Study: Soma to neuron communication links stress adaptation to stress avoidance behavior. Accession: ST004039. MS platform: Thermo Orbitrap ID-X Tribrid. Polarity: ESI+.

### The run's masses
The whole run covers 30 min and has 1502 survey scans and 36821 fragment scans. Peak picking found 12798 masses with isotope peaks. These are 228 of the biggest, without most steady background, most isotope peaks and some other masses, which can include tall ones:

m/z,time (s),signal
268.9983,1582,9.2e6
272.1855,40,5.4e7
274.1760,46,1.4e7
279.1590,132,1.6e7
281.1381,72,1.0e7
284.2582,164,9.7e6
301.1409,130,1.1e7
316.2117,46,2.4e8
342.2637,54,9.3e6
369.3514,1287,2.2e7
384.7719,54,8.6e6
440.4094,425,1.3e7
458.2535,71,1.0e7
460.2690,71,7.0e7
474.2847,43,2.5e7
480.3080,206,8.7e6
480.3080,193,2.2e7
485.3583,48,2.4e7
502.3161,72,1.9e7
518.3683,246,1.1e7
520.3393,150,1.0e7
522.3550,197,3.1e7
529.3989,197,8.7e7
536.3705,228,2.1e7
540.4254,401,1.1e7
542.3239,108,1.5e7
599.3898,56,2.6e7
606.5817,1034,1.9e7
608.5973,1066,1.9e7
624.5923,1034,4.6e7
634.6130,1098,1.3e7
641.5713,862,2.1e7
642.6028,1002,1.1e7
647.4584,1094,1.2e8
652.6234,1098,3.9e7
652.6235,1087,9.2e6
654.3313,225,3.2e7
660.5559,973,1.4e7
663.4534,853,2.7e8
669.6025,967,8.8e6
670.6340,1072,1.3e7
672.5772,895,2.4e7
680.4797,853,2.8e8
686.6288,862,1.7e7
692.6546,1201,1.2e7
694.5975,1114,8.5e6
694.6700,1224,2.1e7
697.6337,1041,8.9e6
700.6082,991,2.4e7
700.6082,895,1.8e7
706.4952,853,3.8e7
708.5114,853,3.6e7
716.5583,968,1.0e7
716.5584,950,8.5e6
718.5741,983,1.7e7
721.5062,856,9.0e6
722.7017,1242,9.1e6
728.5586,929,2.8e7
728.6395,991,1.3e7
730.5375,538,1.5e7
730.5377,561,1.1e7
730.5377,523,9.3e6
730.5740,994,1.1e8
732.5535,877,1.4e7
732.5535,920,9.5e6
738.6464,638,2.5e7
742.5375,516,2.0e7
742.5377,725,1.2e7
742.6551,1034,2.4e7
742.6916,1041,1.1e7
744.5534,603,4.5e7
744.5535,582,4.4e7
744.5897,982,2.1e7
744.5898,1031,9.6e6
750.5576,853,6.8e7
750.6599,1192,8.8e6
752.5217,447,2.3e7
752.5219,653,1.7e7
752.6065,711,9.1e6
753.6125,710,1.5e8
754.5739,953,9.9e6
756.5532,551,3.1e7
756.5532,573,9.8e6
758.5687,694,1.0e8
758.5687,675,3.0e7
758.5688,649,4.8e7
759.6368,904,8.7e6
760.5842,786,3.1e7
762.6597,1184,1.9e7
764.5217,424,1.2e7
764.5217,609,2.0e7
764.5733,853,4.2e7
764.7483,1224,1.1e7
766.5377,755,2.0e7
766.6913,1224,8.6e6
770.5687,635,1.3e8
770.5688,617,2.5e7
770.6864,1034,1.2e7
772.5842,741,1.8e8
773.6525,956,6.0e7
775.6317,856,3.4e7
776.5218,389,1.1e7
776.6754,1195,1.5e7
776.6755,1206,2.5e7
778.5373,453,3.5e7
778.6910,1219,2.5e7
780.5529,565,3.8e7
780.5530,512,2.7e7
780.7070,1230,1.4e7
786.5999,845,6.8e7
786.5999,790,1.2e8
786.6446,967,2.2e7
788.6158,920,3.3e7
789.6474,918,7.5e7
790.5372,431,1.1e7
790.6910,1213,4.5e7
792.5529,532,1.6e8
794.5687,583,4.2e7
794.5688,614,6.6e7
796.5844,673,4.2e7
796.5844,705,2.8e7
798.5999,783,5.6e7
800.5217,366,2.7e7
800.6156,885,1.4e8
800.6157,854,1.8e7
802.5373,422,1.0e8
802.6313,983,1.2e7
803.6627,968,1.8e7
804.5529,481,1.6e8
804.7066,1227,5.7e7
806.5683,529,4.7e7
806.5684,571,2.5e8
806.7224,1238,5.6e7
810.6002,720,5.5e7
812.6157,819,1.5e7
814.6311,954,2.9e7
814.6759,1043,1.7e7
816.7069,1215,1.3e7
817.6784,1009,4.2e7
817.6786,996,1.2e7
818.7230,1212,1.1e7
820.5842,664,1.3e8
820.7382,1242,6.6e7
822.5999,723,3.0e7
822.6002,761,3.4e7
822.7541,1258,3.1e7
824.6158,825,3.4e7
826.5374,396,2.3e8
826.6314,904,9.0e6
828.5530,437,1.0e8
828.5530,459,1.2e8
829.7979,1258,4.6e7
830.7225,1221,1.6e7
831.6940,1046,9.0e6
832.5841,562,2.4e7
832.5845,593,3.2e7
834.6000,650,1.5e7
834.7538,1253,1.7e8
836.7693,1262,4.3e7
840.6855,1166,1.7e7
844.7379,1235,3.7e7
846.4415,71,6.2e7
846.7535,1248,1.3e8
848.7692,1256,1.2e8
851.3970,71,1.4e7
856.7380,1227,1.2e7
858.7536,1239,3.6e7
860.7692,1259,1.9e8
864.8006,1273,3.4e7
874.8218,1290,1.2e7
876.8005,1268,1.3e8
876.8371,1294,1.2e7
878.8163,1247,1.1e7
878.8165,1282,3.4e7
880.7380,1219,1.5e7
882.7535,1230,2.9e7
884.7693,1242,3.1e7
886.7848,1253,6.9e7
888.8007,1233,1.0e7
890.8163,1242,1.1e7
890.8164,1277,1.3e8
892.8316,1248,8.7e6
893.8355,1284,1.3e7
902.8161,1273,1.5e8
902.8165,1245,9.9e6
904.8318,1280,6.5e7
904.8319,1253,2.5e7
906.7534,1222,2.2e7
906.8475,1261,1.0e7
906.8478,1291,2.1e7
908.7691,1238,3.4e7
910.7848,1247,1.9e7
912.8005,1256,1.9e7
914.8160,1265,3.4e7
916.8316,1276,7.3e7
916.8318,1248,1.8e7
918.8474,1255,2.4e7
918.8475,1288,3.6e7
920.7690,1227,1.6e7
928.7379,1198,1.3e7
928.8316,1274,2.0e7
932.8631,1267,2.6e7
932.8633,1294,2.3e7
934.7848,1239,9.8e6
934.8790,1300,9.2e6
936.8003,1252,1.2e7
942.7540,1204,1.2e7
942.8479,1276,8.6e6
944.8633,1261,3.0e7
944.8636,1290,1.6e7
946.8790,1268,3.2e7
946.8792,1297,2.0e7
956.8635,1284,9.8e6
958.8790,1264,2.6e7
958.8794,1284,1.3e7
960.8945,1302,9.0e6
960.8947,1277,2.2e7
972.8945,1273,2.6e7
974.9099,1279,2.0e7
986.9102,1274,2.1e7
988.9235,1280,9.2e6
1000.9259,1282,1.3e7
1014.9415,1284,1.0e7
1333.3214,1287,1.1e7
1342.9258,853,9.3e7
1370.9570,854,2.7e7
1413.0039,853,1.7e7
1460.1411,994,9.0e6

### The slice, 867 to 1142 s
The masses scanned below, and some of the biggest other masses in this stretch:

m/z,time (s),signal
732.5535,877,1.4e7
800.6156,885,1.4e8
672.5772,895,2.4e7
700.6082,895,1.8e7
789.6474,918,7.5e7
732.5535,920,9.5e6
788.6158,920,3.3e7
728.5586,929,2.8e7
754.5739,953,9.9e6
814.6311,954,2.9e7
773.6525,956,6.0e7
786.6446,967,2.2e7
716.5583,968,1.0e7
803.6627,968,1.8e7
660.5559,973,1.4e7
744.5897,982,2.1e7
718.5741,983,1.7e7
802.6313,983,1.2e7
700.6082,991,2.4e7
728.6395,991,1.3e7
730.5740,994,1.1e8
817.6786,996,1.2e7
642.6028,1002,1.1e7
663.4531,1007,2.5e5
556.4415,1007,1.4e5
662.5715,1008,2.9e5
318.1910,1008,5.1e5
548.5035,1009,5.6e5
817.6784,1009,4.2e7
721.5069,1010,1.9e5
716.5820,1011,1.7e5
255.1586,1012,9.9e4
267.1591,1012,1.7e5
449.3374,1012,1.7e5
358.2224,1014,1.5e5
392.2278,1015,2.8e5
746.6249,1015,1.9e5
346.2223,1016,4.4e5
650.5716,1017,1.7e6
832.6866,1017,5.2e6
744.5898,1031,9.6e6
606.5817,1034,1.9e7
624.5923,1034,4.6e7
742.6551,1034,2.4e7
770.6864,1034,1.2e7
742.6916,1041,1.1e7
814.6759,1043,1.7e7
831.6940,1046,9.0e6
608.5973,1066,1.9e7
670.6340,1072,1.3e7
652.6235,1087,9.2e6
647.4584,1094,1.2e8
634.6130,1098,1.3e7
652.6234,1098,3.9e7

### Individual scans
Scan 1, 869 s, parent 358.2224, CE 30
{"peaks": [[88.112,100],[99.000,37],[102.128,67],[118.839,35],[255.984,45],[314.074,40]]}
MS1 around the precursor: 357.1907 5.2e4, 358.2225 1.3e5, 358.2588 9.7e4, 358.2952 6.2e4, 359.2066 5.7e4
Best ion formula, uncertain: C18H32NO6+. Another ion of the same compound would help confirm this. Estimated probability 0.71. The spectrum may be mixed.
Assigned peaks:
  m/z 102.128 C6H16N+
  m/z 88.112 C5H14N+

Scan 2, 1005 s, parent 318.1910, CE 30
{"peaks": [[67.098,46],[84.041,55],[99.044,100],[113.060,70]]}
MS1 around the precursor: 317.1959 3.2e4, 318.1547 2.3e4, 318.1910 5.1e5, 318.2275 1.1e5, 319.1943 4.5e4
Composition C15H28NO6+; not identified further. A better scan would help confirm this. Estimated probability 0.92.
Assigned peaks:
  m/z 113.060 C6H9O2+
  m/z 99.044 C5H7O2+

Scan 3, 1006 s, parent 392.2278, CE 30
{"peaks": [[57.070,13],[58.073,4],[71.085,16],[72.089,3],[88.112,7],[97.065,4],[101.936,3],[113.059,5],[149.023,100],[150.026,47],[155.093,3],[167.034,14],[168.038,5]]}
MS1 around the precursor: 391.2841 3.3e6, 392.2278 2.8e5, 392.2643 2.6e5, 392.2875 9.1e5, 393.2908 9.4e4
Best ion formula, uncertain: C18H34NO8+. The call may need more than this one scan. Estimated probability 0.73. The spectrum may be mixed.
Assigned peaks:
  m/z 167.034 C8H7O4+
  m/z 149.023 C8H5O3+
  m/z 113.059 C6H9O2+
  m/z 97.065 C6H9O+
  m/z 71.085 C5H11+
  m/z 57.070 C4H9+

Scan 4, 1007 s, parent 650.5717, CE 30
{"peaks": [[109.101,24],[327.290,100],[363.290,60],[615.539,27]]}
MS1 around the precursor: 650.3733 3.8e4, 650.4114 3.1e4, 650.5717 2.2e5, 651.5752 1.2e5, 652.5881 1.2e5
Composition C40H76NO5+; not identified further.

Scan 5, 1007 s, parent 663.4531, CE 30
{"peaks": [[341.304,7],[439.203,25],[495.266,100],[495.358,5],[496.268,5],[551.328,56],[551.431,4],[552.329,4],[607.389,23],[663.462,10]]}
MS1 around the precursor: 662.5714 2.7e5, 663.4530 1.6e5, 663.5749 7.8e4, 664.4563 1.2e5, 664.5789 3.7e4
Likely Tris(2,4-di-tert-butylphenyl)phosphate, CC(C)(C)c1ccc(OP(=O)(Oc2ccc(C(C)(C)C)cc2C(C)(C)C)Oc2ccc(C(C)(C)C)cc2C(C)(C)C)c(C(C)(C)C)c1 (C42H63O4P, [M+H]+). Estimated probability 0.82. Class: Organic phosphoric acids and derivatives.
Structure candidates for C42H63O4P [M+H]+, most likely first:
  Tris(2,4-di-tert-butylphenyl)phosphate, CC(C)(C)c1ccc(OP(=O)(Oc2ccc(C(C)(C)C)cc2C(C)(C)C)Oc2ccc(C(C)(C)C)cc2C(C)(C)C)c(C(C)(C)C)c1: 0.82
  none of these: 0.18
Assigned peaks:
  m/z 607.389 C38H56O4P+ (C4H8 lost)
  m/z 551.328 C34H48O4P+
  m/z 495.358 C29H52O4P+
  m/z 495.266 C30H40O4P+
  m/z 439.203 C26H32O4P+

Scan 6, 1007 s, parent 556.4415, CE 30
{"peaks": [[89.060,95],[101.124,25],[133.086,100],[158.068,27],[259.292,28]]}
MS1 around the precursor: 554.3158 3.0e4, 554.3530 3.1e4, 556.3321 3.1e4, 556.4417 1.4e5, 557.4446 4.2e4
C28H62NO9+; most likely C28H58O9 as [M+NH4]+. No structure assigned. Estimated probability 0.74. Class: Organooxygen compounds.
Structure candidates for C28H58O9 [M+NH4]+, most likely first:
  Octaethylene glycol monododecyl ether, CCCCCCCCCCCCOCCOCCOCCOCCOCCOCCOCCOCCO: 0.30
  CCCCCCOCCOCCOCCOCCOCCOCCOCCOCCOCCCCCC: 0.06
  CCCCCCCOCCOCCOCCOCCOCCOCCOCCOCCOCCCCC: 0.05
  none of these: 0.59
Assigned peaks:
  m/z 133.086 C6H13O3+
  m/z 89.060 C4H9O2+

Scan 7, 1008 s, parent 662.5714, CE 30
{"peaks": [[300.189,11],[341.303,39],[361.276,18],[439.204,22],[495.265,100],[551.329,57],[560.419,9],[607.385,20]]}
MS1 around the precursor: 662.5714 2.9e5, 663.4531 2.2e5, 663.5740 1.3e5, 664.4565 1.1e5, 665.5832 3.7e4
Composition C41H76NO5+; not identified further. Much of the strong signal is not assigned to this ion.

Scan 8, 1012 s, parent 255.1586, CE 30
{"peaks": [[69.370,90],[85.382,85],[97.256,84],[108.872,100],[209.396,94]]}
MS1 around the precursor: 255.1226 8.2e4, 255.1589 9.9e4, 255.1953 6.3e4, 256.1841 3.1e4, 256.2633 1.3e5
Best ion formula, uncertain: C14H23O4+. A better scan would help confirm this. Much of the strong signal is not assigned to this ion. The spectrum may be mixed.

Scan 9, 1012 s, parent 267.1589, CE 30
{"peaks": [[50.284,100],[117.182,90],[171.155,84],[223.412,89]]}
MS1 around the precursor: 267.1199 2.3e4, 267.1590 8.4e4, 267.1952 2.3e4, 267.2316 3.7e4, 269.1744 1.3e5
Best ion formula, uncertain: C15H23O4+. A better scan would help confirm this. Much of the strong signal is not assigned to this ion.

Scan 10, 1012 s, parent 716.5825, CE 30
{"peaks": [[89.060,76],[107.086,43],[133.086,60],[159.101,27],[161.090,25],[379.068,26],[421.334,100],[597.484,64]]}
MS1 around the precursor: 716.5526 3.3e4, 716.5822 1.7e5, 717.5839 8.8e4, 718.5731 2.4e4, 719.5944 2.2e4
Composition C44H78NO6+; not identified further. A better scan would help confirm this.

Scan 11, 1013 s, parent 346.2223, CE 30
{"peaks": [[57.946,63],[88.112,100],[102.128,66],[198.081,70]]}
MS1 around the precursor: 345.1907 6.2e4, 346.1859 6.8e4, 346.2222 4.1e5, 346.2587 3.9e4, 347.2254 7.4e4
Best ion formula, uncertain: C17H32NO6+. A better scan would help confirm this. Estimated probability 0.84.
Assigned peaks:
  m/z 102.128 C6H16N+
  m/z 88.112 C5H14N+

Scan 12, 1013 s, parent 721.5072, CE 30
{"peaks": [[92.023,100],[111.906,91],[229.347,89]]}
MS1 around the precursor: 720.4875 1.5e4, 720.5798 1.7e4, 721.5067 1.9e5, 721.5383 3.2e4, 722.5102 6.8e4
Best ion formula, uncertain: C44H70N2O4P+. Another ion of the same compound would help confirm this.

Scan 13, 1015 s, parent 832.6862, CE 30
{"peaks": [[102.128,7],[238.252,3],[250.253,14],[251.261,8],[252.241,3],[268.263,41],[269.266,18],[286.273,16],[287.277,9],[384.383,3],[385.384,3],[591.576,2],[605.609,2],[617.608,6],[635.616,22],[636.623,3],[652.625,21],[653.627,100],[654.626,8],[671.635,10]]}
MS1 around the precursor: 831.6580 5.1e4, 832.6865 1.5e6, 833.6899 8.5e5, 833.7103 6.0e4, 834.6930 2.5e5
Composition C47H94NO10+; not identified further. A better scan would help confirm this.

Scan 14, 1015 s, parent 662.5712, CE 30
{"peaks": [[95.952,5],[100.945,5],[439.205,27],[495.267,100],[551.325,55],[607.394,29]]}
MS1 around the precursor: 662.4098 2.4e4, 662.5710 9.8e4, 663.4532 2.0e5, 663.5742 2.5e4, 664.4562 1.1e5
Composition C41H76NO5+; not identified further. Much of the strong signal is not assigned to this ion.

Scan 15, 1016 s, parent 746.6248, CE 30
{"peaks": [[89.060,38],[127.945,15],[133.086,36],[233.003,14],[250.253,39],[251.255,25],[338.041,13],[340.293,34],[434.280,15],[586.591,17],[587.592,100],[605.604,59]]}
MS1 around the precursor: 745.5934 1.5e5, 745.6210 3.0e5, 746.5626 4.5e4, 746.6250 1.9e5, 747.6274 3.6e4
Composition C42H86N2O6P+; not identified further. The selected precursor is its M+1 isotope peak.

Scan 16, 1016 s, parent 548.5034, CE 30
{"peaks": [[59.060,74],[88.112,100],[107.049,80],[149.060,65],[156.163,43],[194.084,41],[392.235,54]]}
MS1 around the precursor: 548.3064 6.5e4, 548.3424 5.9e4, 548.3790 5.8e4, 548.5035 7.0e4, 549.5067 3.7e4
Composition C35H66NO3+; not identified further. Estimated probability 0.97. Class: Fatty Acyls. A better scan would help confirm this. The spectrum may be mixed.
Assigned peaks:
  m/z 149.060 C9H9O2+
  m/z 107.049 C7H7O+

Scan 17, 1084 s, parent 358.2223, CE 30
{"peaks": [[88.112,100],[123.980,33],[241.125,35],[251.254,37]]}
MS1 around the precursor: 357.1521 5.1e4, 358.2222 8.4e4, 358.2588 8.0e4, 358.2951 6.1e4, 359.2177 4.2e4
Best ion formula, uncertain: C18H32NO6+. A better scan would help confirm this. Estimated probability 0.71. The spectrum may be mixed.
Assigned peaks:
  m/z 88.112 C5H14N+

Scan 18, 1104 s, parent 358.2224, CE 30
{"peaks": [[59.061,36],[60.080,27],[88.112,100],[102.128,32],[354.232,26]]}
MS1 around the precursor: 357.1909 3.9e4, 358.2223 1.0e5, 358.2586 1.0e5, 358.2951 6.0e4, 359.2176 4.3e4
Best ion formula, uncertain: C18H32NO6+. Another ion of the same compound would help confirm this. Estimated probability 0.73. The spectrum may be mixed.
Assigned peaks:
  m/z 102.128 C6H16N+
  m/z 88.112 C5H14N+
  m/z 60.080 C3H10N+

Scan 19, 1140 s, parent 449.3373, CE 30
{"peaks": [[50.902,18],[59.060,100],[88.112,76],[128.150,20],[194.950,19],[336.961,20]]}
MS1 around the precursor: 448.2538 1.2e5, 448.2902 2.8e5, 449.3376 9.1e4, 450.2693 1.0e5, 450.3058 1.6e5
Candidate ion formulas, none certain: C26H45N2O4+, score 0.51. If C26H45N2O4+: fragment formulas: 88.112 C5H14N+, 59.060 C2H7N2+. The spectrum may be mixed.

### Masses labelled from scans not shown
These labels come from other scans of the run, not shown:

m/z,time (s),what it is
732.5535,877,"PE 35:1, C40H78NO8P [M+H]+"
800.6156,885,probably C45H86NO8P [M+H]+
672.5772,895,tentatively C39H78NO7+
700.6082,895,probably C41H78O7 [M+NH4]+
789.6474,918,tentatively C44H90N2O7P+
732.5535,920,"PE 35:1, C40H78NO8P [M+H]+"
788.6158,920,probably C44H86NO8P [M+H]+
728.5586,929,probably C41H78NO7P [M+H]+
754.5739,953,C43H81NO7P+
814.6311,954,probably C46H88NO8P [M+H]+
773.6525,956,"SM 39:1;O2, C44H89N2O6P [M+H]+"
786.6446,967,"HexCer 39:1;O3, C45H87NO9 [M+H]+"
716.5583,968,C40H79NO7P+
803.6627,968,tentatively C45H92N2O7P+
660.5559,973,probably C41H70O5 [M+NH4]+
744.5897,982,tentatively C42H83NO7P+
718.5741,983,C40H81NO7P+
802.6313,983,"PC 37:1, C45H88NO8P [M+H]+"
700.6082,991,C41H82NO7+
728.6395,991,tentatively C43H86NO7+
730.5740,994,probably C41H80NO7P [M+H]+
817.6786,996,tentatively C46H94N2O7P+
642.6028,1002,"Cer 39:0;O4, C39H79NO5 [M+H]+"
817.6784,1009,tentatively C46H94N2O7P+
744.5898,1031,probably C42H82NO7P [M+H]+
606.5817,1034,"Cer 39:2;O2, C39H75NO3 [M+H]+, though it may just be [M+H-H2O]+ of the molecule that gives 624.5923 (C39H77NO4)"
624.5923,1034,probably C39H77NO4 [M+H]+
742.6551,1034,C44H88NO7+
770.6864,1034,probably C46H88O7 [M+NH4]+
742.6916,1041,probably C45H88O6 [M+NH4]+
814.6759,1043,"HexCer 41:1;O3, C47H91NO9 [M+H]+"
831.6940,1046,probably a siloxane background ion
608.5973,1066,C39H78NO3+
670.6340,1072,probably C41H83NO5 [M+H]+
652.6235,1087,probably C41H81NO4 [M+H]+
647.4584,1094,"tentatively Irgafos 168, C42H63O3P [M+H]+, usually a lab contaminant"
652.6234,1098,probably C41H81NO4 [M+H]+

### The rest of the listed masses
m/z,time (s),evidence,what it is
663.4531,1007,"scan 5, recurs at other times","likely Tris(2,4-di-tert-butylphenyl)phosphate, C42H63O4P [M+H]+, usually a lab contaminant (perhaps background, or a peak's tail)"
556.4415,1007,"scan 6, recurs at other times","probably C28H58O9 [M+NH4]+ (perhaps background, or a peak's tail)"
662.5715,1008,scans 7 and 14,probably C41H76NO5+ (the spectrum may be mixed)
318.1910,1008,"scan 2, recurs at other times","probably C15H28NO6+ (perhaps background, or a peak's tail)"
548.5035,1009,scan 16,probably C35H66NO3+ (the spectrum may be mixed)
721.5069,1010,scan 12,tentatively C44H70N2O4P+
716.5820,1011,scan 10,probably C44H78NO6+
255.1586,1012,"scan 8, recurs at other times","tentatively C14H23O4+ (the spectrum may be mixed) (perhaps background, or a peak's tail)"
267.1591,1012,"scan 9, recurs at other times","tentatively C15H23O4+ (the spectrum may be mixed) (perhaps background, or a peak's tail)"
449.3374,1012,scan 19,not assigned
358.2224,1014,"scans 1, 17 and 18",tentatively C18H32NO6+ (the spectrum may be mixed)
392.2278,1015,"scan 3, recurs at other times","tentatively C18H34NO8+ (the spectrum may be mixed) (perhaps background, or a peak's tail)"
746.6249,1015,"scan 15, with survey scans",probably an isotope peak of 745.6208
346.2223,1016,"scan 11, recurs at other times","tentatively C17H32NO6+ (perhaps background, or a peak's tail)"
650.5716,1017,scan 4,probably C40H76NO5+
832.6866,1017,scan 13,probably C47H94NO10+
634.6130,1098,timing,probably [M+H-H2O]+ of the molecule that gives 652.6234 (C41H81NO4)

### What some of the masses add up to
- At 1098 s, 2 masses probably come from one molecule, C41H81NO4: 652.6234 [M+H]+ and 634.6130 [M+H-H2O]+.